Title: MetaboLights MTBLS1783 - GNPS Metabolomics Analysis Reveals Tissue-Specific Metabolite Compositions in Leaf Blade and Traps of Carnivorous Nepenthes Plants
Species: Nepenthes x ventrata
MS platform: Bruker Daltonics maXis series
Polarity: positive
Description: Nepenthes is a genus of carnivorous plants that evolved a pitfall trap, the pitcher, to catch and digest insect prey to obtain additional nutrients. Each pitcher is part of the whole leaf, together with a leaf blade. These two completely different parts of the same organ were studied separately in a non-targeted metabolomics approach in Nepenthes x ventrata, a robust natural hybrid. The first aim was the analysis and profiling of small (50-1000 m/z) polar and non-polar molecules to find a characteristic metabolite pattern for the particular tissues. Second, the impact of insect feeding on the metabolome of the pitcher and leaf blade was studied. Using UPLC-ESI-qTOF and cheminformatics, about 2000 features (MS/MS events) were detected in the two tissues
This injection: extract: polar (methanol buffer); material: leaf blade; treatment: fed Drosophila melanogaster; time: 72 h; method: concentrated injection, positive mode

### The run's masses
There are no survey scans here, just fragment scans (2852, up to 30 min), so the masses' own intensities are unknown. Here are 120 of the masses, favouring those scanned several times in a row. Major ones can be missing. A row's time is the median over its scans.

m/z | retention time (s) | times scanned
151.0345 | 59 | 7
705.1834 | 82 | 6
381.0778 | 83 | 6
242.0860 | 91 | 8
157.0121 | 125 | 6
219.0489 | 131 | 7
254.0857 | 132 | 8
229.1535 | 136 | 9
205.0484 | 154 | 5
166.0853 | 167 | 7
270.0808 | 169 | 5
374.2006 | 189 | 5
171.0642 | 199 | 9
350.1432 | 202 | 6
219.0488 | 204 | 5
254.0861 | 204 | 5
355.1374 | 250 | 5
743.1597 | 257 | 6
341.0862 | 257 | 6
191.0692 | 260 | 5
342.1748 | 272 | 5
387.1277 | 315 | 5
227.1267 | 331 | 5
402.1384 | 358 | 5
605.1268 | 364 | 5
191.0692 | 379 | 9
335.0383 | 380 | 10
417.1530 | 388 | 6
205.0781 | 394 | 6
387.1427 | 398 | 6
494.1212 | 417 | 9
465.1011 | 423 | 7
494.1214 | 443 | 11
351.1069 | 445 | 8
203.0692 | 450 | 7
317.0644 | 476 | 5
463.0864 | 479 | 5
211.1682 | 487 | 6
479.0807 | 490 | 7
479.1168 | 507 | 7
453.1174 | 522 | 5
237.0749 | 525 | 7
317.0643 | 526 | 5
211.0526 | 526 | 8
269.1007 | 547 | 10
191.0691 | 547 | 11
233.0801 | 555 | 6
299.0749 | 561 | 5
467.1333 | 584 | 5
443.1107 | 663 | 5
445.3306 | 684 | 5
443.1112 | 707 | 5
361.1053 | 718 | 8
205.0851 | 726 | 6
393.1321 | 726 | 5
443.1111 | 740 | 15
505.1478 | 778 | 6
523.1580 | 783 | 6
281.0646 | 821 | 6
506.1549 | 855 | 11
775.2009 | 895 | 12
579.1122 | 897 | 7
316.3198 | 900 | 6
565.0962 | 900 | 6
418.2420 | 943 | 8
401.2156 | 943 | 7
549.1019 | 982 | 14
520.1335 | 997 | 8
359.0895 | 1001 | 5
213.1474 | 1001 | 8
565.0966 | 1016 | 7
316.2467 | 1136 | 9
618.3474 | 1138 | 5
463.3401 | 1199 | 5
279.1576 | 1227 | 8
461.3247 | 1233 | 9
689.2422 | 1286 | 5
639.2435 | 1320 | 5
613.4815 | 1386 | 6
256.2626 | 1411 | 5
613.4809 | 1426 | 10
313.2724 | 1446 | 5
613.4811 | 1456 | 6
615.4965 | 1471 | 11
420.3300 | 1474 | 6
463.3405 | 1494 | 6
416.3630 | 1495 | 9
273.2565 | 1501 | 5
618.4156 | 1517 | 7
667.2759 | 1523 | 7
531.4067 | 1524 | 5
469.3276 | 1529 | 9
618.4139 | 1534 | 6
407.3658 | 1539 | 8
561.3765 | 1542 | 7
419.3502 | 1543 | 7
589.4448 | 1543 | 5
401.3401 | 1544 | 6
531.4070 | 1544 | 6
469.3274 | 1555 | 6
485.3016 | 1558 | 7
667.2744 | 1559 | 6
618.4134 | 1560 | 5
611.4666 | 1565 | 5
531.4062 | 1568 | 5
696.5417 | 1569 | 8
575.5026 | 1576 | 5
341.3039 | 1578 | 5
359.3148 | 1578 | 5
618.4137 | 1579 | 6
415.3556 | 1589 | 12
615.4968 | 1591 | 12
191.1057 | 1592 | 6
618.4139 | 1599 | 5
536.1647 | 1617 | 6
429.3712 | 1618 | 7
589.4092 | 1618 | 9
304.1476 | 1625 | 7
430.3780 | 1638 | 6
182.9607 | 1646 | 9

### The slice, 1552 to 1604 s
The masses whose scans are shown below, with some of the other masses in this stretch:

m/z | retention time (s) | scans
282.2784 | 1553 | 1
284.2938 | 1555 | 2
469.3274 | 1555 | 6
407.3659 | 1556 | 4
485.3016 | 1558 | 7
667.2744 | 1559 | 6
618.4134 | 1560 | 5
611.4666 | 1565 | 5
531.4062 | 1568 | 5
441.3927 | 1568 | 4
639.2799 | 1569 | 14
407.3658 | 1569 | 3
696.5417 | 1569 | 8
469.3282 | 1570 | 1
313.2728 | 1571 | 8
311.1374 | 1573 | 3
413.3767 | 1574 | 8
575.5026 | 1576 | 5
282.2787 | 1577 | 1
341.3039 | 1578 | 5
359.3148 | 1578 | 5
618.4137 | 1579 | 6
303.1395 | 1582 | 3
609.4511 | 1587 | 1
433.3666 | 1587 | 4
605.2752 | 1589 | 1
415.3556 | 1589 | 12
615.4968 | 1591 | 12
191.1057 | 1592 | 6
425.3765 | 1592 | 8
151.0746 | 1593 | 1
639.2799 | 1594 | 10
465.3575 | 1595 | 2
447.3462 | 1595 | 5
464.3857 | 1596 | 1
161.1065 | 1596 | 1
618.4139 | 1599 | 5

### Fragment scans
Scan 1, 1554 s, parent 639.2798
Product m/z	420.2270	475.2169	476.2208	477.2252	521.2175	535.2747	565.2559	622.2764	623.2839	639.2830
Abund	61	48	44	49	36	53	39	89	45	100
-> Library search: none. Formula: undetermined.

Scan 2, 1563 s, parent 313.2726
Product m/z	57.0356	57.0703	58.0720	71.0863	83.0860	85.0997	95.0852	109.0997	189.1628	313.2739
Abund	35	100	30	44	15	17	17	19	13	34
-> A weak lead: MG 16:0, C19H38O4, [M+H-H2O]+.

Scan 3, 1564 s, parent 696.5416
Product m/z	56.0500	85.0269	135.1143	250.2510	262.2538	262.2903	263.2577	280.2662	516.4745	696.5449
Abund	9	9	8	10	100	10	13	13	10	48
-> A weak lead: HexCer 34:3;O2, C40H73NO8, [M+H]+. A better scan would help confirm this. (p = 0.68).
Annotated peaks:
56.0500: C3H6N+
250.2510: C17H32N+
262.2538: C18H32N+
516.4745: C34H62NO2+
696.5449: C40H74NO8+ (precursor)

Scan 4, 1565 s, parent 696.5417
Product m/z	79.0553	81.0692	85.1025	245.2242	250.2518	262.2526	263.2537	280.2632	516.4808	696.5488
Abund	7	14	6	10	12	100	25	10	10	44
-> C40H74NO8+; most likely C40H75NO9 as [M+H-H2O]+. No structure assigned. (p = 0.76). Class: Sphingolipids. A better scan would help confirm this.
Annotated peaks:
81.0692: C6H9+
250.2518: C17H32N+
262.2526: C18H32N+
280.2632: C18H34NO+

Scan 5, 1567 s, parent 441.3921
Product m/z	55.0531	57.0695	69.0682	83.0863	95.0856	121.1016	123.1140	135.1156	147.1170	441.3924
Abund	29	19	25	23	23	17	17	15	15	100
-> Ion formula probably C27H53O4+.

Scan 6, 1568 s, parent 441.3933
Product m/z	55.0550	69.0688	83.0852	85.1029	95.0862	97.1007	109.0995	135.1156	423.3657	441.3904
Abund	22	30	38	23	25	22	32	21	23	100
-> The ion is C27H53O4+. A better scan would help confirm this.

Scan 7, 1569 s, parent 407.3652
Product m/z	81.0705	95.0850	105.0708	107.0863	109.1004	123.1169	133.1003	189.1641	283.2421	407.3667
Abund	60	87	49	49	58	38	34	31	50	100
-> The ion is C30H47+. (p = 0.97).
Annotated peaks:
81.0705: C6H9+
95.0850: C7H11+
107.0863: C8H11+
109.1004: C8H13+
123.1169: C9H15+
133.1003: C10H13+
189.1641: C14H21+
283.2421: C21H31+
407.3667: C30H47+ (precursor)

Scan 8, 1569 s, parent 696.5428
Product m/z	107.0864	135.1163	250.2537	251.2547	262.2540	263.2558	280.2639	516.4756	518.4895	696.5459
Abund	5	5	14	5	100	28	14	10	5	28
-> A weak lead: HexCer 34:3;O2, C40H73NO8, [M+H]+. (p = 0.51).
Annotated peaks:
135.1163: C10H15+
250.2537: C17H32N+
262.2540: C18H32N+
280.2639: C18H34NO+
516.4756: C34H62NO2+
518.4895: C34H64NO2+
696.5459: C40H74NO8+ (precursor)

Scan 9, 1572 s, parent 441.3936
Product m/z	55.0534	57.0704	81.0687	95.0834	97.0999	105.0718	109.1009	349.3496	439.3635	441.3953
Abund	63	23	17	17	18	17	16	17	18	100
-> The ion is C27H53O4+. A better scan would help confirm this.

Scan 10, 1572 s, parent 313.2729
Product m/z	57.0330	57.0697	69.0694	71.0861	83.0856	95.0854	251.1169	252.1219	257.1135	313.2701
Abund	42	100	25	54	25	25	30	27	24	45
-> The ion is C19H37O3+. (p = 0.99).
Annotated peaks:
57.0330: C3H5O+
57.0697: C4H9+
69.0694: C5H9+
71.0861: C5H11+
83.0856: C6H11+
95.0854: C7H11+
313.2701: C19H37O3+ (precursor)

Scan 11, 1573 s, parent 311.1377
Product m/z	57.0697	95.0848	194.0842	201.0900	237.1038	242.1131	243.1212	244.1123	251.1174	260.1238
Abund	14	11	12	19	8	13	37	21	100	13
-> Tentatively Orantinib, Cc1[nH]c(C=C2C(O)=Nc3ccccc32)c(C)c1CCC(=O)O or a related isomer (C18H18N2O3, [M+H]+). (p = 0.61).
Possible structures for C18H18N2O3 [M+H]+ (probability):
Orantinib, Cc1[nH]c(C=C2C(O)=Nc3ccccc32)c(C)c1CCC(=O)O, p=48%
not listed, p=52%
Annotated peaks:
57.0697: C4H9+
95.0848: C7H11+
194.0842: C13H10N2+•
201.0900: C13H13O2+
251.1174: C16H15N2O+

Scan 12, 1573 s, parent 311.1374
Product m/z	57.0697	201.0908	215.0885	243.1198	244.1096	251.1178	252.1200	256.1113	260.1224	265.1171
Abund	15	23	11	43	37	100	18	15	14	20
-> Tentatively Orantinib, Cc1[nH]c(C=C2C(O)=Nc3ccccc32)c(C)c1CCC(=O)O or a related isomer (C18H18N2O3, [M+H]+). (p = 0.61).
Possible structures for C18H18N2O3 [M+H]+ (probability):
Orantinib, Cc1[nH]c(C=C2C(O)=Nc3ccccc32)c(C)c1CCC(=O)O, p=48%
not listed, p=52%
Annotated peaks:
57.0697: C4H9+
201.0908: C13H13O2+
244.1096: C15H16O3+•
251.1178: C16H15N2O+

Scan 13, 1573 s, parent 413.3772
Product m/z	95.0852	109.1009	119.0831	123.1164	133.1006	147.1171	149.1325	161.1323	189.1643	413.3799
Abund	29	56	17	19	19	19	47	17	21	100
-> Ion formula probably C29H49O+. (p = 0.68).
Possible structures for C29H48O [M+H]+ (probability):
C=C(C)C(CCO)CCC(C)C1CCC2C3=CCC4CCCCC4(C)C3CCC21C, p=14%
CCC(C=CC(C)C1CCC2C3=CCC4CCCCC4(C)C3CCC21C)C(C)CO, p=12%
not listed, p=74%
Annotated peaks:
95.0852: C7H11+
109.1009: C8H13+
123.1164: C9H15+
133.1006: C10H13+
147.1171: C11H15+
149.1325: C11H17+
161.1323: C12H17+
189.1643: C14H21+
413.3799: C29H49O+ (precursor)

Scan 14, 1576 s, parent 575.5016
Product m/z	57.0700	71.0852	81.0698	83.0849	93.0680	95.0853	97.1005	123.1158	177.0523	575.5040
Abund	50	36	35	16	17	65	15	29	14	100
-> C37H67O4+; most likely C37H68O5 as [M+H-H2O]+. No structure assigned. (p = 0.87). Class: Glycerolipids.
Annotated peaks:
57.0700: C4H9+
71.0852: C5H11+
81.0698: C6H9+
83.0849: C6H11+
95.0853: C7H11+
97.1005: C7H13+
123.1158: C9H15+
575.5040: C37H67O4+ (precursor)

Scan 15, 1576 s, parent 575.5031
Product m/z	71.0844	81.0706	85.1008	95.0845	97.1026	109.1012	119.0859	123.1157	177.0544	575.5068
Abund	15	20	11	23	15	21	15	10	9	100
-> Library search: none. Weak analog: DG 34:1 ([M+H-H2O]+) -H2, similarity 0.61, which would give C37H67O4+. Tentative formulas, best first: C37H67O4+, score 0.19. Small ions: 119.0859 C9H11+, 109.1012 C8H13+, 95.0845 C7H11+, 85.1008 C6H13+, 81.0706 C6H9+, 71.0844 C5H11+.

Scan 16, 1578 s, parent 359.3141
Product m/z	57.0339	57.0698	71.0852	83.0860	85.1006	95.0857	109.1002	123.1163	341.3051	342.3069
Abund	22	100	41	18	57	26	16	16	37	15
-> Level 3: C21H42O4 | [M+H]+ | MG 18:0 or isomer. Belongs to monoacylglycerol.
Annotated peaks:
57.0339: C3H5O+
57.0698: C4H9+
71.0852: C5H11+
83.0860: C6H11+
85.1006: C6H13+
95.0857: C7H11+
109.1002: C8H13+
123.1163: C9H15+
341.3051: C21H41O3+

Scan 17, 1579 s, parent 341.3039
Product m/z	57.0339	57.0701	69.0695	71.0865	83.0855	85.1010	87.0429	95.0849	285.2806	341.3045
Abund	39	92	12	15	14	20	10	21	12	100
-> Appears at about the same time as scan 16, and together they fit one molecule, C21H42O4, as [M+H]+ there and [M+H-H2O]+ here. That would make the ion C21H41O3+.
Annotated peaks:
57.0339: C3H5O+
57.0701: C4H9+
69.0695: C5H9+
83.0855: C6H11+
85.1010: C6H13+
87.0429: C4H7O2+
95.0849: C7H11+
341.3045: C21H41O3+ (precursor)

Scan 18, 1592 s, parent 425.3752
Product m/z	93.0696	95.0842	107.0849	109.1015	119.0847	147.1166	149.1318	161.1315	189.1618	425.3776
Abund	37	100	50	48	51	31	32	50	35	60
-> C30H49O+; most likely C30H48O as [M+H]+. No structure assigned. (p = 0.84).
Possible structures for C30H48O [M+H]+ (probability):
CC=C(C=CC(C)C1CCC2C3=CCC4C(C)C(O)CCC4(C)C3CCC21C)C(C)C, p=15%
not listed, p=85%
Annotated peaks:
93.0696: C7H9+
107.0849: C8H11+
109.1015: C8H13+
119.0847: C9H11+
147.1166: C11H15+
149.1318: C11H17+
161.1315: C12H17+
425.3776: C30H49O+ (precursor)

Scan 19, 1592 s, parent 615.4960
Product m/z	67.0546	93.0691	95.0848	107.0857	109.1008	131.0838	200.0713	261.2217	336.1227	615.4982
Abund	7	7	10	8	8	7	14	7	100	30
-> The ion is C39H67O5+. A better scan would help confirm this. Much of the strong signal is not assigned to this ion.

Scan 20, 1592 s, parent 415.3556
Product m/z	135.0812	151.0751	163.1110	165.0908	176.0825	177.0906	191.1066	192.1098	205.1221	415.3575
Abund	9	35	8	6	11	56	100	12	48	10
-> Ion formula probably C28H47O2+. (p = 0.55).
Possible structures for C28H46O2 [M+H]+ (probability):
CC(=CCC1=CC(=O)C(C)=C(C)C1=O)CCCC(C)CCCC(C)CCCC(C)C, p=16%
CC(C)=CCCC(C)CCCC(C)CCCC1(C)CCc2cc(O)c(C)c(C)c2O1, p=8%
not listed, p=76%
Annotated peaks:
135.0812: C9H11O+
151.0751: C9H11O2+
163.1110: C11H15O+
165.0908: C10H13O2+
176.0825: C11H12O2+•
177.0906: C11H13O2+
191.1066: C12H15O2+
205.1221: C13H17O2+
415.3575: C28H47O2+ (precursor)

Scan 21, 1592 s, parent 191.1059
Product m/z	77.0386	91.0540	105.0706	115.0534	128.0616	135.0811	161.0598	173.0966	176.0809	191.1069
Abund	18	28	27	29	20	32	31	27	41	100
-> The ion is C12H15O2+. (p = 0.99).
Annotated peaks:
77.0386: C6H5+
91.0540: C7H7+
105.0706: C8H9+
115.0534: C9H7+
128.0616: C10H8+•
135.0811: C9H11O+
161.0598: C10H9O2+
173.0966: C12H13O+
191.1069: C12H15O2+ (precursor)

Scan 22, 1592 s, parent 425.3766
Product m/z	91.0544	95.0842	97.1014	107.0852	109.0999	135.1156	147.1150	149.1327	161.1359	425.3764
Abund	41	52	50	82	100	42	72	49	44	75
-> C30H49O+; most likely C30H48O as [M+H]+. No structure assigned. (p = 0.72). Class: Steroids and steroid derivatives.
Possible structures for C30H48O [M+H]+ (probability):
CC=C(C=CC(C)C1CCC2C3=CCC4C(C)C(O)CCC4(C)C3CCC21C)C(C)C, p=15%
CCC=C(CCC(C)C1CCC2C3=CC=C4CCCCC4(C)C3CCC21C)C(C)CO, p=4%
not listed, p=81%
Annotated peaks:
91.0544: C7H7+
97.1014: C7H13+
107.0852: C8H11+
109.0999: C8H13+
135.1156: C10H15+
149.1327: C11H17+
425.3764: C30H49O+ (precursor)

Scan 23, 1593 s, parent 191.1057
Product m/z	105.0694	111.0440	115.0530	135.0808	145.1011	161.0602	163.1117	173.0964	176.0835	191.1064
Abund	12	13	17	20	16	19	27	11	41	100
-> The ion is C12H15O2+. (p = 0.99).
Annotated peaks:
105.0694: C8H9+
111.0440: C6H7O2+
115.0530: C9H7+
135.0808: C9H11O+
145.1011: C11H13+
161.0602: C10H9O2+
163.1117: C11H15O+
173.0964: C12H13O+
176.0835: C11H12O2+•
191.1064: C12H15O2+ (precursor)

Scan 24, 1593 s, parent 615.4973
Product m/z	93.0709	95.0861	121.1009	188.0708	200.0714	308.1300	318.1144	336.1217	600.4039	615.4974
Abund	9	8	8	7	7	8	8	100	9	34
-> The ion is C39H67O5+. A better scan would help confirm this. Much of the strong signal is not assigned to this ion.

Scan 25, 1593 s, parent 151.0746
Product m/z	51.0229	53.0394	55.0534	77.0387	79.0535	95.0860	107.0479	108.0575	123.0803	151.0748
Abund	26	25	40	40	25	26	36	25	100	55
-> The ion is C9H11O2+. (p = 1.00).
Annotated peaks:
51.0229: C4H3+
53.0394: C4H5+
55.0534: C4H7+
77.0387: C6H5+
79.0535: C6H7+
95.0860: C7H11+
108.0575: C7H8O+•
123.0803: C8H11O+
151.0748: C9H11O2+ (precursor)

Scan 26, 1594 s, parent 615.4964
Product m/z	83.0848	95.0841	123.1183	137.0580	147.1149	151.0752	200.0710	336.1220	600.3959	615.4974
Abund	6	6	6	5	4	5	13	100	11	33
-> The ion is C39H67O5+. A better scan would help confirm this. Much of the strong signal is not assigned to this ion.

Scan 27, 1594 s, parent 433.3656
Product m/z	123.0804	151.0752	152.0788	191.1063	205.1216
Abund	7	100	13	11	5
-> C28H49O3+; most likely C28H48O3 as [M+H]+. No structure assigned. (p = 0.96). Class: Prenol lipids.
Annotated peaks:
123.0804: C8H11O+
151.0752: C9H11O2+
191.1063: C12H15O2+
205.1216: C13H17O2+

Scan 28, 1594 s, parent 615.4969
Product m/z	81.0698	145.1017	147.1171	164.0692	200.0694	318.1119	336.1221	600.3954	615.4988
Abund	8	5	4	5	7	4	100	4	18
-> The ion is C39H67O5+. A better scan would help confirm this. Much of the strong signal is not assigned to this ion.

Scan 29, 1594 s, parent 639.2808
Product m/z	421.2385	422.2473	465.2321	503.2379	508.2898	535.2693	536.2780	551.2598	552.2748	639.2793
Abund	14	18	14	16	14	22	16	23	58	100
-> Ion formula probably C36H39N4O7+. A better scan would help confirm this. (p = 0.60).
Annotated peaks:
422.2473: C30H32NO+
503.2379: C29H33N3O5+•
536.2780: C35H38NO4+
552.2748: C35H38NO5+
639.2793: C36H39N4O7+ (precursor)

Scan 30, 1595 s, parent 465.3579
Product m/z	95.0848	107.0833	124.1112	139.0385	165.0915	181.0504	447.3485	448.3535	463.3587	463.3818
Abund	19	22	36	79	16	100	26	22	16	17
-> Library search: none. Formula: undetermined. Mass differences fit H2O to 447.3485. Small ions: 165.0915 C10H13O2+, 124.1112 C8H14N+, 95.0848 C7H11+.

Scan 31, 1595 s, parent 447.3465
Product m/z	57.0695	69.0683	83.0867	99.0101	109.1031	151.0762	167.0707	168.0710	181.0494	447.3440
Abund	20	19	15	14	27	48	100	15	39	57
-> The ion is C28H47O4+. A better scan would help confirm this. (p = 0.96).
Annotated peaks:
57.0695: C4H9+
167.0707: C9H11O3+
181.0494: C9H9O4+
447.3440: C28H47O4+ (precursor)

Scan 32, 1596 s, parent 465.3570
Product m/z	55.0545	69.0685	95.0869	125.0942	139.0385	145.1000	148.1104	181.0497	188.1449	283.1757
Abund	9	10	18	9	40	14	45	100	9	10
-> Ion formula probably C28H49O5+. A better scan would help confirm this. (p = 0.87).
Annotated peaks:
55.0545: C4H7+
139.0385: C7H7O3+
145.1000: C11H13+
181.0497: C9H9O4+

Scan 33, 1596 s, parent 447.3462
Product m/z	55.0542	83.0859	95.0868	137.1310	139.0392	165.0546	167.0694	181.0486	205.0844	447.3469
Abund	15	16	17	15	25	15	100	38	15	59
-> The ion is C28H47O4+. A better scan would help confirm this. (p = 0.97).
Annotated peaks:
55.0542: C4H7+
83.0859: C6H11+
139.0392: C7H7O3+
165.0546: C9H9O3+
167.0694: C9H11O3+
181.0486: C9H9O4+
205.0844: C12H13O3+
447.3469: C28H47O4+ (precursor)

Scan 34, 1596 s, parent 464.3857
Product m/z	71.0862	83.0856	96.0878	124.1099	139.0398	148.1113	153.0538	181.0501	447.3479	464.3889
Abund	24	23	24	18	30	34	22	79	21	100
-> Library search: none. Formula: undetermined. Small ions: 148.1113 C10H14N+, 83.0856 C6H11+, 71.0862 C5H11+.

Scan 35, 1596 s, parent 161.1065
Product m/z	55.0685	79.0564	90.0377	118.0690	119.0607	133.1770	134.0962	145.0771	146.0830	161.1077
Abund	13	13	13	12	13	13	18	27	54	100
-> C10H13N2+; most likely C10H12N2 as [M+H]+. No structure assigned.

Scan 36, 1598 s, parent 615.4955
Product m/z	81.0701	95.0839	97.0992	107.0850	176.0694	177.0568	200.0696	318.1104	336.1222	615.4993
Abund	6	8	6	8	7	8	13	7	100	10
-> The ion is C39H67O5+. A better scan would help confirm this. Much of the strong signal is not assigned to this ion.

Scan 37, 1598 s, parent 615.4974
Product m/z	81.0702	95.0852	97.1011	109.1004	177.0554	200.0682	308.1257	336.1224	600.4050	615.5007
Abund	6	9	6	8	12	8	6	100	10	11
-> The ion is C39H67O5+. A better scan would help confirm this. Much of the strong signal is not assigned to this ion.

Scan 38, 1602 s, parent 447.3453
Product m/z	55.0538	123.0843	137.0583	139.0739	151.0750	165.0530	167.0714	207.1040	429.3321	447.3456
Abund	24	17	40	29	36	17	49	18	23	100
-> The ion is C28H47O4+. A better scan would help confirm this.

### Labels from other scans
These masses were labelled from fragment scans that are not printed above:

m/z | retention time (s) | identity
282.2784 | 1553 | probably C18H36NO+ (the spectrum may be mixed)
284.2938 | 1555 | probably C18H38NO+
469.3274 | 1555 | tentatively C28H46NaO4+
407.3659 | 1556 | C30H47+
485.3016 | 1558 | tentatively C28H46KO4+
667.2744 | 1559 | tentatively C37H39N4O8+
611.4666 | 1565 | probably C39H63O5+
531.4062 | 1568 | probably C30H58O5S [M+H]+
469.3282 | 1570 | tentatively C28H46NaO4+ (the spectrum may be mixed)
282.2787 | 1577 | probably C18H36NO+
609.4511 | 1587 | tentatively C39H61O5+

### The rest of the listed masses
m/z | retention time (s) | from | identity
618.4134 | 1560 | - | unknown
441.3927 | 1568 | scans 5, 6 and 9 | tentatively C27H53O4+
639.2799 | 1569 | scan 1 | unknown
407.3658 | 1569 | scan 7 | C30H47+
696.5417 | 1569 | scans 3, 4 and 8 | tentatively HexCer 34:3;O2, C40H73NO8 [M+H]+
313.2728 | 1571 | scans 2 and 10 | tentatively MG 16:0, C19H38O4 [M+H-H2O]+
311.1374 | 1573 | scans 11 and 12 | tentatively Orantinib or an isomer, C18H18N2O3 [M+H]+
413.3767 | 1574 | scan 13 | tentatively C29H49O+
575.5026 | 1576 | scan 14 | probably C37H68O5 [M+H-H2O]+
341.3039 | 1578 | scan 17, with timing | probably [M+H-H2O]+ of the molecule that gives 359.3148 (tentatively MG 18:0 or an isomer)
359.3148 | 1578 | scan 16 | tentatively MG 18:0 or an isomer, C21H42O4 [M+H]+
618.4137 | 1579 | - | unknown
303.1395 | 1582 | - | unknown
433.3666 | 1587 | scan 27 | probably C28H48O3 [M+H]+
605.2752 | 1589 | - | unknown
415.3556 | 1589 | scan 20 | tentatively C28H47O2+
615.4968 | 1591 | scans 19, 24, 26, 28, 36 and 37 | probably C39H67O5+ (the spectrum may be mixed)
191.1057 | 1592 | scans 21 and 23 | C12H15O2+
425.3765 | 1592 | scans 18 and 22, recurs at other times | probably C30H48O [M+H]+ (perhaps background, or a peak's tail)
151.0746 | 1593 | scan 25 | C9H11O2+
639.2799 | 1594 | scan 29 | tentatively C36H39N4O7+
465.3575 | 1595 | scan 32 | tentatively C28H49O5+
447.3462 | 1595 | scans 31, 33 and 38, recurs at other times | probably C28H47O4+ (perhaps background, or a peak's tail)
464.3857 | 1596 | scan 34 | unknown
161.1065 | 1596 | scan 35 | probably C10H12N2 [M+H]+
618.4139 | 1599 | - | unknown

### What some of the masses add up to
- At 1578 s, 2 masses probably come from one molecule, tentatively MG 18:0 or an isomer (C21H42O4): 359.3148 [M+H]+ and 341.3039 [M+H-H2O]+.